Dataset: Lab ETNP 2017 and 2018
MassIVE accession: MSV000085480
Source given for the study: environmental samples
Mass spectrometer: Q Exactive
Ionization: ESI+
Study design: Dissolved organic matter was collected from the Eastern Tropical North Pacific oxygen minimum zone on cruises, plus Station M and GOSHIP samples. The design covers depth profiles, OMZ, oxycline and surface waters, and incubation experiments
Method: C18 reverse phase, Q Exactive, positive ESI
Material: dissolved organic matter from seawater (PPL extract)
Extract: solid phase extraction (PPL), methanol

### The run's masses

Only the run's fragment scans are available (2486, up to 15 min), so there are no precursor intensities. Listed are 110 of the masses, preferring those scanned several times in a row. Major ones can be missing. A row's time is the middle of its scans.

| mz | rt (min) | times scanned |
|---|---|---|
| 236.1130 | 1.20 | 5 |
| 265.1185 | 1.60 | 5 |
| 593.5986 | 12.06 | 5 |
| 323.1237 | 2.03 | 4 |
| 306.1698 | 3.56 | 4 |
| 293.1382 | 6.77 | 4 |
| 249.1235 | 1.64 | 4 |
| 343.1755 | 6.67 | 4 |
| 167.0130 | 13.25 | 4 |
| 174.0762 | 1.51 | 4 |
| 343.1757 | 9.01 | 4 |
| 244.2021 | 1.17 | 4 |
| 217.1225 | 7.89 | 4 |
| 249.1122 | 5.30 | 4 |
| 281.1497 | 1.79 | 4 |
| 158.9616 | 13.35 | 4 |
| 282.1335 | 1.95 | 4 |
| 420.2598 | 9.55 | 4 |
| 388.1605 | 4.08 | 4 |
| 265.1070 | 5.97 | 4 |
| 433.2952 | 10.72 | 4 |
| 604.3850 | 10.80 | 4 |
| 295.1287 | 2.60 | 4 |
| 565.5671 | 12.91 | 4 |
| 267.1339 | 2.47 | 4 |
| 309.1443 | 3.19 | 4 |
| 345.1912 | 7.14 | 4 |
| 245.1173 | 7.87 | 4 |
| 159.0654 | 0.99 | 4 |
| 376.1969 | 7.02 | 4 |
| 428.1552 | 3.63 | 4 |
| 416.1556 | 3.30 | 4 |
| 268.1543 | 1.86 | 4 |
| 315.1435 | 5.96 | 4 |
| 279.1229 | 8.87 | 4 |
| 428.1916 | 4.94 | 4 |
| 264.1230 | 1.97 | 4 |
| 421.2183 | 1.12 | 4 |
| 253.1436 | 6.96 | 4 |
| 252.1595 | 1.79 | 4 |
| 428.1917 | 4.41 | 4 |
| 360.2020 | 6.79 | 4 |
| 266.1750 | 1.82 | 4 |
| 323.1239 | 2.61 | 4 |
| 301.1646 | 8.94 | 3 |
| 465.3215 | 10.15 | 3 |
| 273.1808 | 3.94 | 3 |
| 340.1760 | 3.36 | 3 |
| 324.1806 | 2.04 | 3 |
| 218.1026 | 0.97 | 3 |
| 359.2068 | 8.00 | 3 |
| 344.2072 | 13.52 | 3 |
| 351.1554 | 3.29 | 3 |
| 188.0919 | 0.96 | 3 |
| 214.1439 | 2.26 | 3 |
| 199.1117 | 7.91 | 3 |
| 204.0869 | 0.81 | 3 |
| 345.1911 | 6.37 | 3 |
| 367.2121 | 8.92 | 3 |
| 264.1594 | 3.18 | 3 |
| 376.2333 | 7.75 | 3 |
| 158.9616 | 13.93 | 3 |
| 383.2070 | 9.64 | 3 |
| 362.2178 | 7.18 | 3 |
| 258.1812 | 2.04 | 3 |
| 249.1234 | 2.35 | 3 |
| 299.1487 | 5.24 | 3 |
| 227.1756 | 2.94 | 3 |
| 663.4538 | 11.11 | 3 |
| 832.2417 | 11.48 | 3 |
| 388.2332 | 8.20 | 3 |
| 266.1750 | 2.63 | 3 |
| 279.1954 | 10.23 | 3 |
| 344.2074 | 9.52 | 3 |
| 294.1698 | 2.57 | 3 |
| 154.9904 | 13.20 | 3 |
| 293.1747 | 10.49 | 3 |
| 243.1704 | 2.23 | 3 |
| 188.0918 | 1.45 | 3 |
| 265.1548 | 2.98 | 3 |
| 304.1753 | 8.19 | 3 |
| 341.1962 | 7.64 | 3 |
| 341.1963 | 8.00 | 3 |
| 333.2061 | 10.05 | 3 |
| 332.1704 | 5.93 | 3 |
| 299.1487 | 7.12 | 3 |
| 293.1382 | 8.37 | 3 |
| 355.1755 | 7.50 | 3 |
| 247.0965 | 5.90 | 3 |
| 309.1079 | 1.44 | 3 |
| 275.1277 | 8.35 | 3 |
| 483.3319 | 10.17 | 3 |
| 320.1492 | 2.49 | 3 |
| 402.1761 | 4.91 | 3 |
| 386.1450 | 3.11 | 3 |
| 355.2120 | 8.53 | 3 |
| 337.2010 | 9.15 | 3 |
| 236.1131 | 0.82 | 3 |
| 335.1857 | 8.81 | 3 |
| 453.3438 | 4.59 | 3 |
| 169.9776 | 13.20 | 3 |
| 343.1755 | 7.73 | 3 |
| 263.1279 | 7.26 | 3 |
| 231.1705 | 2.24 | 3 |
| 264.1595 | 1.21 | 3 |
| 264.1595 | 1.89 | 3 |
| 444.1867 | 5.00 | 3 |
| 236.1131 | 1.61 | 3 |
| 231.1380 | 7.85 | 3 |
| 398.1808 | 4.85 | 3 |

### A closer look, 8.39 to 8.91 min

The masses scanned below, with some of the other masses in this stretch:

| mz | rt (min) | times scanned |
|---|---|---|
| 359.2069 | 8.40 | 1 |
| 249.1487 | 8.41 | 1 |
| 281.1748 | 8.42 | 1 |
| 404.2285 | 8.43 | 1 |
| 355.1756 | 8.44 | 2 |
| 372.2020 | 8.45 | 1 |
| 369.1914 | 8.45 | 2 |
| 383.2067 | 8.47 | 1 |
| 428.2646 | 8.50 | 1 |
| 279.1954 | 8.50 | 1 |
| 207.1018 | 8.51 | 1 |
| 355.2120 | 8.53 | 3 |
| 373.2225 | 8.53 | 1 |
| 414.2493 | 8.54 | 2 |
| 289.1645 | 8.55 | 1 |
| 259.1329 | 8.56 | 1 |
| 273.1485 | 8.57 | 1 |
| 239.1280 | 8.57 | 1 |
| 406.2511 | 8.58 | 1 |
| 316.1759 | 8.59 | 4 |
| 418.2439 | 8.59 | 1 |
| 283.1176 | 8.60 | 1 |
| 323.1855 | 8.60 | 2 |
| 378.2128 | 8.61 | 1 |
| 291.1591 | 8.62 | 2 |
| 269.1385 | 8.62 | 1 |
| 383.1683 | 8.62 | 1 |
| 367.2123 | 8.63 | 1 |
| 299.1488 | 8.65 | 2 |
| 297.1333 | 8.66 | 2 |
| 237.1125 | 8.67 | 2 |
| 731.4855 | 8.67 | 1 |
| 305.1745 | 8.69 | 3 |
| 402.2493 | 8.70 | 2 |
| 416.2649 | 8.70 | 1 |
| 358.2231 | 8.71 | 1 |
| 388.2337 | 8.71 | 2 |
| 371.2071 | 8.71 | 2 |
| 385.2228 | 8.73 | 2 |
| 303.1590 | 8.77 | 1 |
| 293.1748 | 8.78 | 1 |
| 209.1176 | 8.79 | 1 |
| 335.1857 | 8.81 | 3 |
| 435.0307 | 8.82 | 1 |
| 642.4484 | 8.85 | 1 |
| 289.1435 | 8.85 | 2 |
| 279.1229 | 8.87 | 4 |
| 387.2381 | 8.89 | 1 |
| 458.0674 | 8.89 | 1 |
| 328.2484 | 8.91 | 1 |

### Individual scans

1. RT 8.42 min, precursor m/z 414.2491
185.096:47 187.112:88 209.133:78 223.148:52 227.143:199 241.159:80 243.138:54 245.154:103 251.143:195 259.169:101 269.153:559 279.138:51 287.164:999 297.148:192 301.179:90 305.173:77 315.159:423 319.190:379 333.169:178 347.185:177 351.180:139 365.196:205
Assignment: C21H36NO7+; most likely C21H32O7 as [M+NH4]+. No structure assigned. Confidence 0.99.
Annotated peaks: 185.096: C13H13O+; 187.112: C13H15O+; 209.133: C16H17+; 223.148: C17H19+; 227.143: C16H19O+; 251.143: C18H19O+; 269.153: C18H21O2+; 287.164: C18H23O3+; 297.148: C19H21O3+; 301.179: C19H25O3+; 315.159: C19H23O4+; 319.190: C19H27O4+; 333.169: C19H25O5+; 347.185: C20H27O5+; 351.180: C19H27O6+; 365.196: C20H29O6+

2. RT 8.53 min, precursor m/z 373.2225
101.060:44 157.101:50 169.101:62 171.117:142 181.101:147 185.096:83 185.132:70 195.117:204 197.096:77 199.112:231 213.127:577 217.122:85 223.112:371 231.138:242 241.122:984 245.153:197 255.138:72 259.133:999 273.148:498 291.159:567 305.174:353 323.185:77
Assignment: C19H33O7+; most likely C19H32O7 as [M+H]+. No structure assigned. Confidence 0.71.
Annotated peaks: 101.060: C5H9O2+; 157.101: C12H13+; 169.101: C13H13+; 171.117: C13H15+; 181.101: C14H13+; 185.096: C13H13O+; 185.132: C14H17+; 195.117: C15H15+; 197.096: C14H13O+; 199.112: C14H15O+; 241.122: C16H17O2+; 245.153: C16H21O2+; 255.138: C17H19O2+; 259.133: C16H19O3+; 273.148: C17H21O3+; 291.159: C17H23O4+; 305.174: C18H25O4+; 323.185: C18H27O5+

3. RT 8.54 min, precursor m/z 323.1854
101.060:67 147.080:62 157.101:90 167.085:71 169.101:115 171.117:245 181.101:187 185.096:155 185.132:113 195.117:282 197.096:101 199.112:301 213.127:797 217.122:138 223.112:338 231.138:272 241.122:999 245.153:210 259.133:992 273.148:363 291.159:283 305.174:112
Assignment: Composition C18H27O5+; not identified further. Confidence 1.00.
Annotated peaks: 101.060: C5H9O2+; 147.080: C10H11O+ loss of C8H16O4; 157.101: C12H13+ loss of C6H14O5; 167.085: C13H11+; 169.101: C13H13+; 171.117: C13H15+ loss of C5H12O5; 185.132: C14H17+ loss of C4H10O5; 195.117: C15H15+; 213.127: C15H17O+; 217.122: C14H17O2+ loss of C4H10O3; 223.112: C16H15O+; 231.138: C15H19O2+ loss of C3H8O3; 241.122: C16H17O2+; 245.153: C16H21O2+ loss of C2H6O3; 259.133: C16H19O3+; 273.148: C17H21O3+; 291.159: C17H23O4+ loss of CH4O; 305.174: C18H25O4+ loss of H2O

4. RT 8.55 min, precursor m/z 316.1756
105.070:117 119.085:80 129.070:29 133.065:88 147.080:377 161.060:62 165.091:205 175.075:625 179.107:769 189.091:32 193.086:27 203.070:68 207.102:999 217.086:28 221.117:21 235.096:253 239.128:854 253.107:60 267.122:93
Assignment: Composition C15H26NO6+; not identified further. Confidence 1.00.
Annotated peaks: 105.070: C8H9+; 119.085: C9H11+ loss of C6H15NO6; 133.065: C9H9O+; 147.080: C10H11O+; 161.060: C10H9O2+; 165.091: C10H13O2+ loss of C5H13NO4; 179.107: C11H15O2+ loss of C4H11NO4; 203.070: C12H11O3+; 207.102: C12H15O3+; 235.096: C13H15O4+; 239.128: C13H19O4+ loss of C2H7NO2; 253.107: C13H17O5+; 267.122: C14H19O5+

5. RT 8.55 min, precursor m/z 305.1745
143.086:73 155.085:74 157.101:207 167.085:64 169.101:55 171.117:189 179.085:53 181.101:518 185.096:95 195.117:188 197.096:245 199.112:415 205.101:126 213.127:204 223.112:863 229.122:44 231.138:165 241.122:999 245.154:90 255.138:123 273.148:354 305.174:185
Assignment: Composition C18H25O4+; not identified further. Confidence 1.00.
Annotated peaks: 143.086: C11H11+ loss of C7H14O4; 155.085: C12H11+ loss of C6H14O4; 157.101: C12H13+ loss of C6H12O4; 167.085: C13H11+; 169.101: C13H13+ loss of C5H12O4; 171.117: C13H15+ loss of C5H10O4; 185.096: C13H13O+ loss of C5H12O3; 195.117: C15H15+; 199.112: C14H15O+ loss of C4H10O3; 205.101: C16H13+; 213.127: C15H17O+ loss of C3H8O3; 223.112: C16H15O+; 229.122: C15H17O2+ loss of C3H8O2; 231.138: C15H19O2+ loss of C3H6O2; 241.122: C16H17O2+; 245.154: C16H21O2+ loss of C2H4O2; 255.138: C17H19O2+; 273.148: C17H21O3+ loss of CH4O; 305.174: C18H25O4+ precursor

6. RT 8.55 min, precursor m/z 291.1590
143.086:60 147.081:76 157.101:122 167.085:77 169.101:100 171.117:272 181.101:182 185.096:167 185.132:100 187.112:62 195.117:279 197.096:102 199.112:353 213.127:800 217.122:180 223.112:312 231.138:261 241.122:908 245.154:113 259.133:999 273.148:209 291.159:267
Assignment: Composition C17H23O4+; not identified further. Confidence 1.00.
Annotated peaks: 143.086: C11H11+ loss of C6H12O4; 147.081: C10H11O+ loss of C7H12O3; 157.101: C12H13+ loss of C5H10O4; 169.101: C13H13+ loss of C4H10O4; 171.117: C13H15+ loss of C4H8O4; 181.101: C14H13+; 185.096: C13H13O+ loss of C4H10O3; 185.132: C14H17+ loss of C3H6O4; 187.112: C13H15O+ loss of C4H8O3; 195.117: C15H15+; 197.096: C14H13O+; 199.112: C14H15O+ loss of C3H8O3; 213.127: C15H17O+ loss of C2H6O3; 217.122: C14H17O2+ loss of C3H6O2; 223.112: C16H15O+; 231.138: C15H19O2+ loss of C2H4O2; 241.122: C16H17O2+; 245.154: C16H21O2+ loss of CH2O2; 259.133: C16H19O3+ loss of CH4O; 273.148: C17H21O3+ loss of H2O; 291.159: C17H23O4+ precursor

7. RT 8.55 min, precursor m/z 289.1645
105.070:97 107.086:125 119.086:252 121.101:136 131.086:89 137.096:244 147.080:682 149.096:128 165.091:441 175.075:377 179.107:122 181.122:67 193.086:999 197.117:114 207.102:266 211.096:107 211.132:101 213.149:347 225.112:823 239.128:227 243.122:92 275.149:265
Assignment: Tentatively trimethyl octane-1,1,8-tricarboxylate, COC(=O)CCCCCCCC(C(=O)OC)C(=O)OC or a related isomer (C14H24O6, [M+H]+). Confidence 0.51.
Annotated peaks: 105.070: C8H9+; 107.086: C8H11+ loss of C6H14O6; 119.086: C9H11+; 121.101: C9H13+ loss of C5H12O6; 131.086: C10H11+; 137.096: C9H13O+ loss of C5H12O5; 147.080: C10H11O+; 149.096: C10H13O+; 175.075: C11H11O2+; 179.107: C11H15O2+; 181.122: C11H17O2+ loss of C3H8O4; 193.086: C11H13O3+; 197.117: C11H17O3+ loss of C3H8O3; 207.102: C12H15O3+; 211.096: C11H15O4+; 211.132: C12H19O3+ loss of C2H6O3; 213.149: C12H21O3+ loss of C2H4O3; 225.112: C12H17O4+; 239.128: C13H19O4+; 275.149: C13H23O6+ loss of CH2
Chance of each structure for C14H24O6 [M+H]+: 0.13 trimethyl octane-1,1,8-tricarboxylate, COC(=O)CCCCCCCC(C(=O)OC)C(=O)OC; 0.87 none of these

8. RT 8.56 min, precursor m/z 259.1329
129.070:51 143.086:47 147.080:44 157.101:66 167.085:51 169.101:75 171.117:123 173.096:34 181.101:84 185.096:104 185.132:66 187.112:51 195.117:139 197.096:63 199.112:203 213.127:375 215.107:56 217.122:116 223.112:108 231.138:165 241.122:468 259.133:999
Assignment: Composition C16H19O3+; not identified further. Confidence 1.00.
Annotated peaks: 129.070: C10H9+ loss of C6H10O3; 143.086: C11H11+ loss of C5H8O3; 147.080: C10H11O+ loss of C6H8O2; 157.101: C12H13+ loss of C4H6O3; 167.085: C13H11+ loss of C3H8O3; 169.101: C13H13+ loss of C3H6O3; 171.117: C13H15+ loss of C3H4O3; 173.096: C12H13O+ loss of C4H6O2; 181.101: C14H13+ loss of C2H6O3; 185.096: C13H13O+ loss of C3H6O2; 185.132: C14H17+ loss of C2H2O3; 187.112: C13H15O+ loss of C3H4O2; 195.117: C15H15+ loss of CH2O2 + H2O; 197.096: C14H13O+ loss of C2H6O2; 199.112: C14H15O+ loss of C2H4O2; 213.127: C15H17O+ loss of CH2O2; 215.107: C14H15O2+ loss of C2H4O; 217.122: C14H17O2+ loss of C2H2O; 223.112: C16H15O+ loss of 2 H2O; 231.138: C15H19O2+ loss of CO; 241.122: C16H17O2+ loss of H2O; 259.133: C16H19O3+ precursor

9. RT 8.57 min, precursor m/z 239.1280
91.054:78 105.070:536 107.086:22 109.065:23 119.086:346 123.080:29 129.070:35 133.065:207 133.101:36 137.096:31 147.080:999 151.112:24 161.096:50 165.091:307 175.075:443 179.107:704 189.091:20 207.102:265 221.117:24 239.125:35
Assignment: Composition C13H19O4+; not identified further. Confidence 1.00.
Annotated peaks: 91.054: C7H7+ loss of C6H12O4; 105.070: C8H9+ loss of C5H10O4; 119.086: C9H11+ loss of C4H8O4; 133.065: C9H9O+ loss of C4H10O3; 147.080: C10H11O+ loss of C3H8O3; 161.096: C11H13O+ loss of C2H6O3; 165.091: C10H13O2+ loss of C3H6O2; 175.075: C11H11O2+; 179.107: C11H15O2+ loss of C2H4O2; 207.102: C12H15O3+ loss of CH4O; 239.125: C13H19O4+ precursor

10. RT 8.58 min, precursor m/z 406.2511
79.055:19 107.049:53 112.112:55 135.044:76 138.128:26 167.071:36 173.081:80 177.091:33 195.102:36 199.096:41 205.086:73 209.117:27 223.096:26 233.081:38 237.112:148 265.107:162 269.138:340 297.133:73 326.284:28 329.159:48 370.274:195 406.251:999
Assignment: Mass differences fit HCl to 370.274. Low-mass fragments fit 173.081 C8H13O4+, 167.071 C9H11O3+, 138.128 C9H16N+, 112.112 C7H14N+, 107.049 C7H7O+, 79.055 C6H7+.

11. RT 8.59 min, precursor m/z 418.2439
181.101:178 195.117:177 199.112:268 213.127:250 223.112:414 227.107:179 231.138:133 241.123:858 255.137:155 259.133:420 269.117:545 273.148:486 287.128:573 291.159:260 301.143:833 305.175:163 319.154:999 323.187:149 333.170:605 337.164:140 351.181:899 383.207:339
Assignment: C20H36NO8+; most likely C20H32O8 as [M+NH4]+. No structure assigned. Confidence 0.99. Likely class: Carboxylic acids and derivatives.
Annotated peaks: 181.101: C14H13+; 195.117: C15H15+; 199.112: C14H15O+; 213.127: C15H17O+; 223.112: C16H15O+; 227.107: C15H15O2+; 255.137: C17H19O2+; 273.148: C17H21O3+; 287.128: C17H19O4+; 291.159: C17H23O4+; 301.143: C18H21O4+; 305.175: C18H25O4+; 319.154: C18H23O5+; 333.170: C19H25O5+; 337.164: C18H25O6+; 351.181: C19H27O6+; 383.207: C20H31O7+ loss of H2O + NH3

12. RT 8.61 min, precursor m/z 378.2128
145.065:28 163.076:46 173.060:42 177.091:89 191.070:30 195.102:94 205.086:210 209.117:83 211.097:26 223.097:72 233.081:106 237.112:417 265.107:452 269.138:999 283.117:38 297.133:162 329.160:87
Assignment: Tentative formulas, best first: C17H32NO8+ 0.18.

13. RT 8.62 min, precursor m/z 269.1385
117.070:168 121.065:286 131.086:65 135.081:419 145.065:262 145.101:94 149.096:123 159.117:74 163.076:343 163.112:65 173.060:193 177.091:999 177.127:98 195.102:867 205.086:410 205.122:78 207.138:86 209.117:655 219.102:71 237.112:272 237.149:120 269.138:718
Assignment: C14H21O5+; most likely C14H20O5 as [M+H]+. No structure assigned. Confidence 0.94.
Annotated peaks: 117.070: C9H9+ loss of C5H12O5; 121.065: C8H9O+ loss of C6H12O4; 131.086: C10H11+ loss of C4H10O5; 135.081: C9H11O+ loss of C5H10O4; 145.065: C10H9O+; 149.096: C10H13O+ loss of C4H8O4; 159.117: C12H15+ loss of C2H6O5; 163.076: C10H11O2+ loss of C4H10O3; 163.112: C11H15O+ loss of C3H6O4; 173.060: C11H9O2+; 177.091: C11H13O2+ loss of C3H8O3; 177.127: C12H17O+ loss of C2H4O4; 195.102: C11H15O3+ loss of C3H6O2; 205.086: C12H13O3+; 205.122: C13H17O2+ loss of CH2O2 + H2O; 207.138: C13H19O2+ loss of CH2O3; 209.117: C12H17O3+ loss of C2H4O2; 219.102: C13H15O3+; 237.112: C13H17O4+ loss of CH4O; 269.138: C14H21O5+ precursor
Chance of each structure for C14H20O5 [M+H]+: 0.11 COC(=O)CC=CCC1C(=O)CCC1CC(=O)OC; 0.89 none of these

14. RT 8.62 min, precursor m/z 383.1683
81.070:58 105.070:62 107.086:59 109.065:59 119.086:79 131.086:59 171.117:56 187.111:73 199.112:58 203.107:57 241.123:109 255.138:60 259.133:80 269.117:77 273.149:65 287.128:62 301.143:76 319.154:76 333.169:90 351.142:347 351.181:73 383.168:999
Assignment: Mass differences fit CH4O to 351.142. Low-mass fragments fit 171.117 C13H15+, 131.086 C10H11+, 119.086 C9H11+, 109.065 C7H9O+, 107.086 C8H11+, 105.070 C8H9+, 81.070 C6H9+.

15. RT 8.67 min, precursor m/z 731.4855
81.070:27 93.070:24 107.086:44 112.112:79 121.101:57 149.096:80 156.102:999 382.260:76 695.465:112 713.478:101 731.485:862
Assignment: Mass differences fit 2 H2O to 695.465. Tentative formulas, best first: C41H67N2O9+ 0.86. Top candidate: [M+H]+ of C41H66N2O9. If C41H67N2O9+: fragments: 695.465 C41H63N2O7+, 382.260 C21H36NO5+, 156.102 C8H14NO2+, 149.096 C10H13O+, 121.101 C9H13+, 112.112 C7H14N+, 107.086 C8H11+.

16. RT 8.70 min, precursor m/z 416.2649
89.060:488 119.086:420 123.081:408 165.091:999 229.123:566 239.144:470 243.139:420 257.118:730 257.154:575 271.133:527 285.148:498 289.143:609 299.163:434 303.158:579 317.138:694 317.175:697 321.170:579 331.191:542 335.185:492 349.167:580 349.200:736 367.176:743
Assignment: Ion formula probably C21H38NO7+. Confidence 0.81.
Annotated peaks: 89.060: C4H9O2+; 119.086: C9H11+; 123.081: C8H11O+; 165.091: C10H13O2+; 285.148: C18H21O3+; 303.158: C18H23O4+; 317.175: C19H25O4+; 321.170: C18H25O5+; 331.191: C20H27O4+; 335.185: C19H27O5+; 349.200: C20H29O5+

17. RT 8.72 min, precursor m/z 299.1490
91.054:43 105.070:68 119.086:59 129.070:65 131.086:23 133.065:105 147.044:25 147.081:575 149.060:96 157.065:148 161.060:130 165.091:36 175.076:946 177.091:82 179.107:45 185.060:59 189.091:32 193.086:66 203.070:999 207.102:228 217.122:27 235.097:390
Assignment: C15H23O6+; most likely C15H22O6 as [M+H]+. No structure assigned. Confidence 0.93.
Annotated peaks: 91.054: C7H7+; 105.070: C8H9+ loss of C7H14O6; 119.086: C9H11+ loss of C6H12O6; 129.070: C10H9+; 133.065: C9H9O+ loss of C6H14O5; 147.081: C10H11O+ loss of C5H12O5; 149.060: C9H9O2+ loss of C6H14O4; 157.065: C11H9O+; 161.060: C10H9O2+; 177.091: C11H13O2+ loss of C4H10O4; 179.107: C11H15O2+ loss of C4H8O4; 185.060: C12H9O2+; 193.086: C11H13O3+ loss of C4H10O3; 203.070: C12H11O3+; 207.102: C12H15O3+ loss of C3H8O3; 235.097: C13H15O4+

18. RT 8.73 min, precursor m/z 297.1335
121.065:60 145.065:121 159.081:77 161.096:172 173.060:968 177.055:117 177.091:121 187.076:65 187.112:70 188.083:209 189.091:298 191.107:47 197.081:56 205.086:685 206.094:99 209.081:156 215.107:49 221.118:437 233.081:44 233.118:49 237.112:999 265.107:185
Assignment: C15H21O6+; most likely C15H20O6 as [M+H]+. No structure assigned. Confidence 0.90.
Annotated peaks: 121.065: C8H9O+ loss of C7H12O5; 145.065: C10H9O+ loss of C5H12O5; 159.081: C11H11O+ loss of C4H10O5; 161.096: C11H13O+ loss of C4H8O5; 177.055: C10H9O3+ loss of C5H12O3; 177.091: C11H13O2+ loss of C4H8O4; 187.076: C12H11O2+; 187.112: C13H15O+ loss of C2H6O5; 188.083: C12H12O2+•; 189.091: C12H13O2+ loss of C3H8O4; 191.107: C12H15O2+ loss of C3H6O4; 197.081: C10H13O4+ loss of C5H8O2; 205.086: C12H13O3+ loss of C3H8O3; 209.081: C11H13O4+ loss of C4H8O2; 215.107: C14H15O2+; 221.118: C13H17O3+ loss of C2H4O3; 233.081: C13H13O4+; 233.118: C14H17O3+ loss of CH2O2 + H2O; 237.112: C13H17O4+ loss of C2H4O2; 265.107: C14H17O5+ loss of CH4O

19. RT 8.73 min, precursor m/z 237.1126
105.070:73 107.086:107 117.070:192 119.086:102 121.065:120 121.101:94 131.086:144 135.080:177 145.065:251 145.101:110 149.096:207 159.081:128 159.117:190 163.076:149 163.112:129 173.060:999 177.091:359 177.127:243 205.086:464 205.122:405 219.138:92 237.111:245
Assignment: Composition C13H17O4+; not identified further. Confidence 1.00.
Annotated peaks: 105.070: C8H9+ loss of C5H8O4; 107.086: C8H11+ loss of C5H6O4; 117.070: C9H9+ loss of C4H8O4; 119.086: C9H11+ loss of C4H6O4; 121.065: C8H9O+ loss of C5H8O3; 121.101: C9H13+ loss of C4H4O4; 131.086: C10H11+ loss of C3H6O4; 135.080: C9H11O+ loss of C4H6O3; 145.065: C10H9O+ loss of C3H8O3; 149.096: C10H13O+ loss of C3H4O3; 159.081: C11H11O+ loss of C2H6O3; 159.117: C12H15+ loss of CH2O4; 163.076: C10H11O2+ loss of C3H6O2; 163.112: C11H15O+ loss of C2H2O3; 173.060: C11H9O2+; 177.091: C11H13O2+ loss of C2H4O2; 205.086: C12H13O3+ loss of CH4O; 237.111: C13H17O4+ precursor

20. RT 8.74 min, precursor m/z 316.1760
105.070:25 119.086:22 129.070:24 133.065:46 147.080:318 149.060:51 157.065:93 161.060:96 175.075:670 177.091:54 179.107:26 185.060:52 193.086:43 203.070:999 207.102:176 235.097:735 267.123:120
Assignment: C15H26NO6+; most likely C15H22O6 as [M+NH4]+. No structure assigned. Confidence 0.98.
Annotated peaks: 133.065: C9H9O+; 147.080: C10H11O+; 149.060: C9H9O2+; 157.065: C11H9O+; 161.060: C10H9O2+; 185.060: C12H9O2+; 203.070: C12H11O3+; 207.102: C12H15O3+; 235.097: C13H15O4+; 267.123: C14H19O5+

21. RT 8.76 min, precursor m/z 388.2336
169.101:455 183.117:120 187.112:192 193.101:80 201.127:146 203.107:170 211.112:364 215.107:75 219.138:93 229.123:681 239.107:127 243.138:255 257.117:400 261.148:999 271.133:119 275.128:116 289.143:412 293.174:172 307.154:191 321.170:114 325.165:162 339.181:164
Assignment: C19H34NO7+; most likely C19H30O7 as [M+NH4]+. No structure assigned. Confidence 0.98.
Annotated peaks: 169.101: C13H13+; 183.117: C14H15+; 187.112: C13H15O+; 193.101: C15H13+; 201.127: C14H17O+; 203.107: C13H15O2+; 211.112: C15H15O+; 243.138: C16H19O2+; 257.117: C16H17O3+; 261.148: C16H21O3+; 271.133: C17H19O3+; 275.128: C16H19O4+; 289.143: C17H21O4+; 293.174: C17H25O4+; 307.154: C17H23O5+; 321.170: C18H25O5+; 325.165: C17H25O6+; 339.181: C18H27O6+

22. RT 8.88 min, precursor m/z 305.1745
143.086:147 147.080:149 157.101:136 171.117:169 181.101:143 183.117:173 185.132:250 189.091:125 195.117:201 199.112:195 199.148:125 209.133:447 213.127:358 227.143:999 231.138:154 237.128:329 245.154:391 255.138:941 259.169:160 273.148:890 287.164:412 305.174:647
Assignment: Composition C18H25O4+; not identified further. Confidence 1.00.
Annotated peaks: 143.086: C11H11+ loss of C7H14O4; 147.080: C10H11O+ loss of C8H14O3; 157.101: C12H13+ loss of C6H12O4; 171.117: C13H15+ loss of C5H10O4; 183.117: C14H15+ loss of C4H10O4; 185.132: C14H17+ loss of C4H8O4; 189.091: C12H13O2+ loss of C6H12O2; 195.117: C15H15+; 199.112: C14H15O+ loss of C4H10O3; 199.148: C15H19+ loss of C3H6O4; 209.133: C16H17+; 213.127: C15H17O+ loss of C3H8O3; 227.143: C16H19O+ loss of C2H6O3; 231.138: C15H19O2+ loss of C3H6O2; 237.128: C17H17O+; 245.154: C16H21O2+ loss of C2H4O2; 255.138: C17H19O2+; 259.169: C17H23O2+ loss of CH2O2; 273.148: C17H21O3+ loss of CH4O; 287.164: C18H23O3+ loss of H2O; 305.174: C18H25O4+ precursor

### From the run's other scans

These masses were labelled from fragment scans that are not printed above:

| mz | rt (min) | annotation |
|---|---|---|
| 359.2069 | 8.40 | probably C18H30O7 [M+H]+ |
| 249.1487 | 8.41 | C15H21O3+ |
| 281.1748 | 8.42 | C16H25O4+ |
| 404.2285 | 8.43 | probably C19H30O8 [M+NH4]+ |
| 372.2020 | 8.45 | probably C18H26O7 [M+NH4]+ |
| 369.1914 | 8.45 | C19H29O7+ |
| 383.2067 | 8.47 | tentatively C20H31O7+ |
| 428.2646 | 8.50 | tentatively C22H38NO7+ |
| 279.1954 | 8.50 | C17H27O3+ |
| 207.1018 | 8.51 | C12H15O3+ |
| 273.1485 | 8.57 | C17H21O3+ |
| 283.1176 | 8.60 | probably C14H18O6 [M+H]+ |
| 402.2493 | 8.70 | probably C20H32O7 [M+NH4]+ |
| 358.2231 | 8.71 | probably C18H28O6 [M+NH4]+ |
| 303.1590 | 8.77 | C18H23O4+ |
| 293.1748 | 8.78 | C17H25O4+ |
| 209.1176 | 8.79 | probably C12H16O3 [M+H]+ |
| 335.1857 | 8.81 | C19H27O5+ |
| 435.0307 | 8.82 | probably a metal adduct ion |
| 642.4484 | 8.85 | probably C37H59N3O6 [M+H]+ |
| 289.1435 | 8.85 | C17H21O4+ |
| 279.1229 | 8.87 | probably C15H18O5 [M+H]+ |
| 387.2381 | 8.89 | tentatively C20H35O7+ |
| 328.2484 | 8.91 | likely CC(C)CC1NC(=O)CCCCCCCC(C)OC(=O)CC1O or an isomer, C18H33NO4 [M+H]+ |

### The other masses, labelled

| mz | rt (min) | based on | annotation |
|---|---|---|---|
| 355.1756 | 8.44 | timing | probably [M+H]+ of the molecule that gives 372.2020 (C18H26O7) |
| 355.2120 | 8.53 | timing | probably [M+H-H2O]+ of the molecule that gives 373.2225 (C19H32O7) |
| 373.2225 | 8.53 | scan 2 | probably C19H32O7 [M+H]+ |
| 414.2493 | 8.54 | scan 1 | probably C21H32O7 [M+NH4]+ |
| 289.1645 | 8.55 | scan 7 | tentatively trimethyl octane-1,1,8-tricarboxylate or an isomer, C14H24O6 [M+H]+, usually a lab contaminant |
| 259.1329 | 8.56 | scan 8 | C16H19O3+ |
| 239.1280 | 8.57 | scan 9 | C13H19O4+ |
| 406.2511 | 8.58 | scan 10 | unknown |
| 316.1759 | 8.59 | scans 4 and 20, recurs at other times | probably C15H22O6 [M+NH4]+ (perhaps background, or a peak's tail) |
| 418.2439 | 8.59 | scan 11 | probably C20H32O8 [M+NH4]+ |
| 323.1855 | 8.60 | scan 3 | C18H27O5+ |
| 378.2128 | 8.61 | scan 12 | unknown |
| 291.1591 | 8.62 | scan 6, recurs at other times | C17H23O4+ (perhaps background, or a peak's tail) |
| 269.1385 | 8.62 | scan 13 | probably C14H20O5 [M+H]+ |
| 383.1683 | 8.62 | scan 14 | unknown |
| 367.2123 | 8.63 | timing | probably [M+H-H2O]+ of the molecule that gives 402.2493 (C20H32O7) |
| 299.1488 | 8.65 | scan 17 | probably C15H22O6 [M+H]+ |
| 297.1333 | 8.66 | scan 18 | probably C15H20O6 [M+H]+ |
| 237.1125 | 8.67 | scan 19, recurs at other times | C13H17O4+ (perhaps background, or a peak's tail) |
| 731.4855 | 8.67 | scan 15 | unknown |
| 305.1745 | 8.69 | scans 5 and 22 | C18H25O4+ |
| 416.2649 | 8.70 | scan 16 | tentatively C21H38NO7+ |
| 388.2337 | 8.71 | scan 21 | probably C19H30O7 [M+NH4]+ |
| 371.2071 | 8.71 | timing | probably [M+H]+ of the molecule that gives 388.2337 (C19H30O7) |
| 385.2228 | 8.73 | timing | probably [M+H]+ of the molecule that gives 402.2493 (C20H32O7) |
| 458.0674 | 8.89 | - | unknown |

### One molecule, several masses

- At 8.45 min, 2 masses probably come from one molecule, C18H26O7: 372.2020 [M+NH4]+ and 355.1756 [M+H]+.
- At 8.53 min, 2 masses probably come from one molecule, C19H32O7: 373.2225 [M+H]+ and 355.2120 [M+H-H2O]+.
- At 8.70 min, 3 masses probably come from one molecule, C20H32O7: 402.2493 [M+NH4]+, 385.2228 [M+H]+ and 367.2123 [M+H-H2O]+.
- At 8.71 min, 2 masses probably come from one molecule, C19H30O7: 388.2337 [M+NH4]+ and 371.2071 [M+H]+.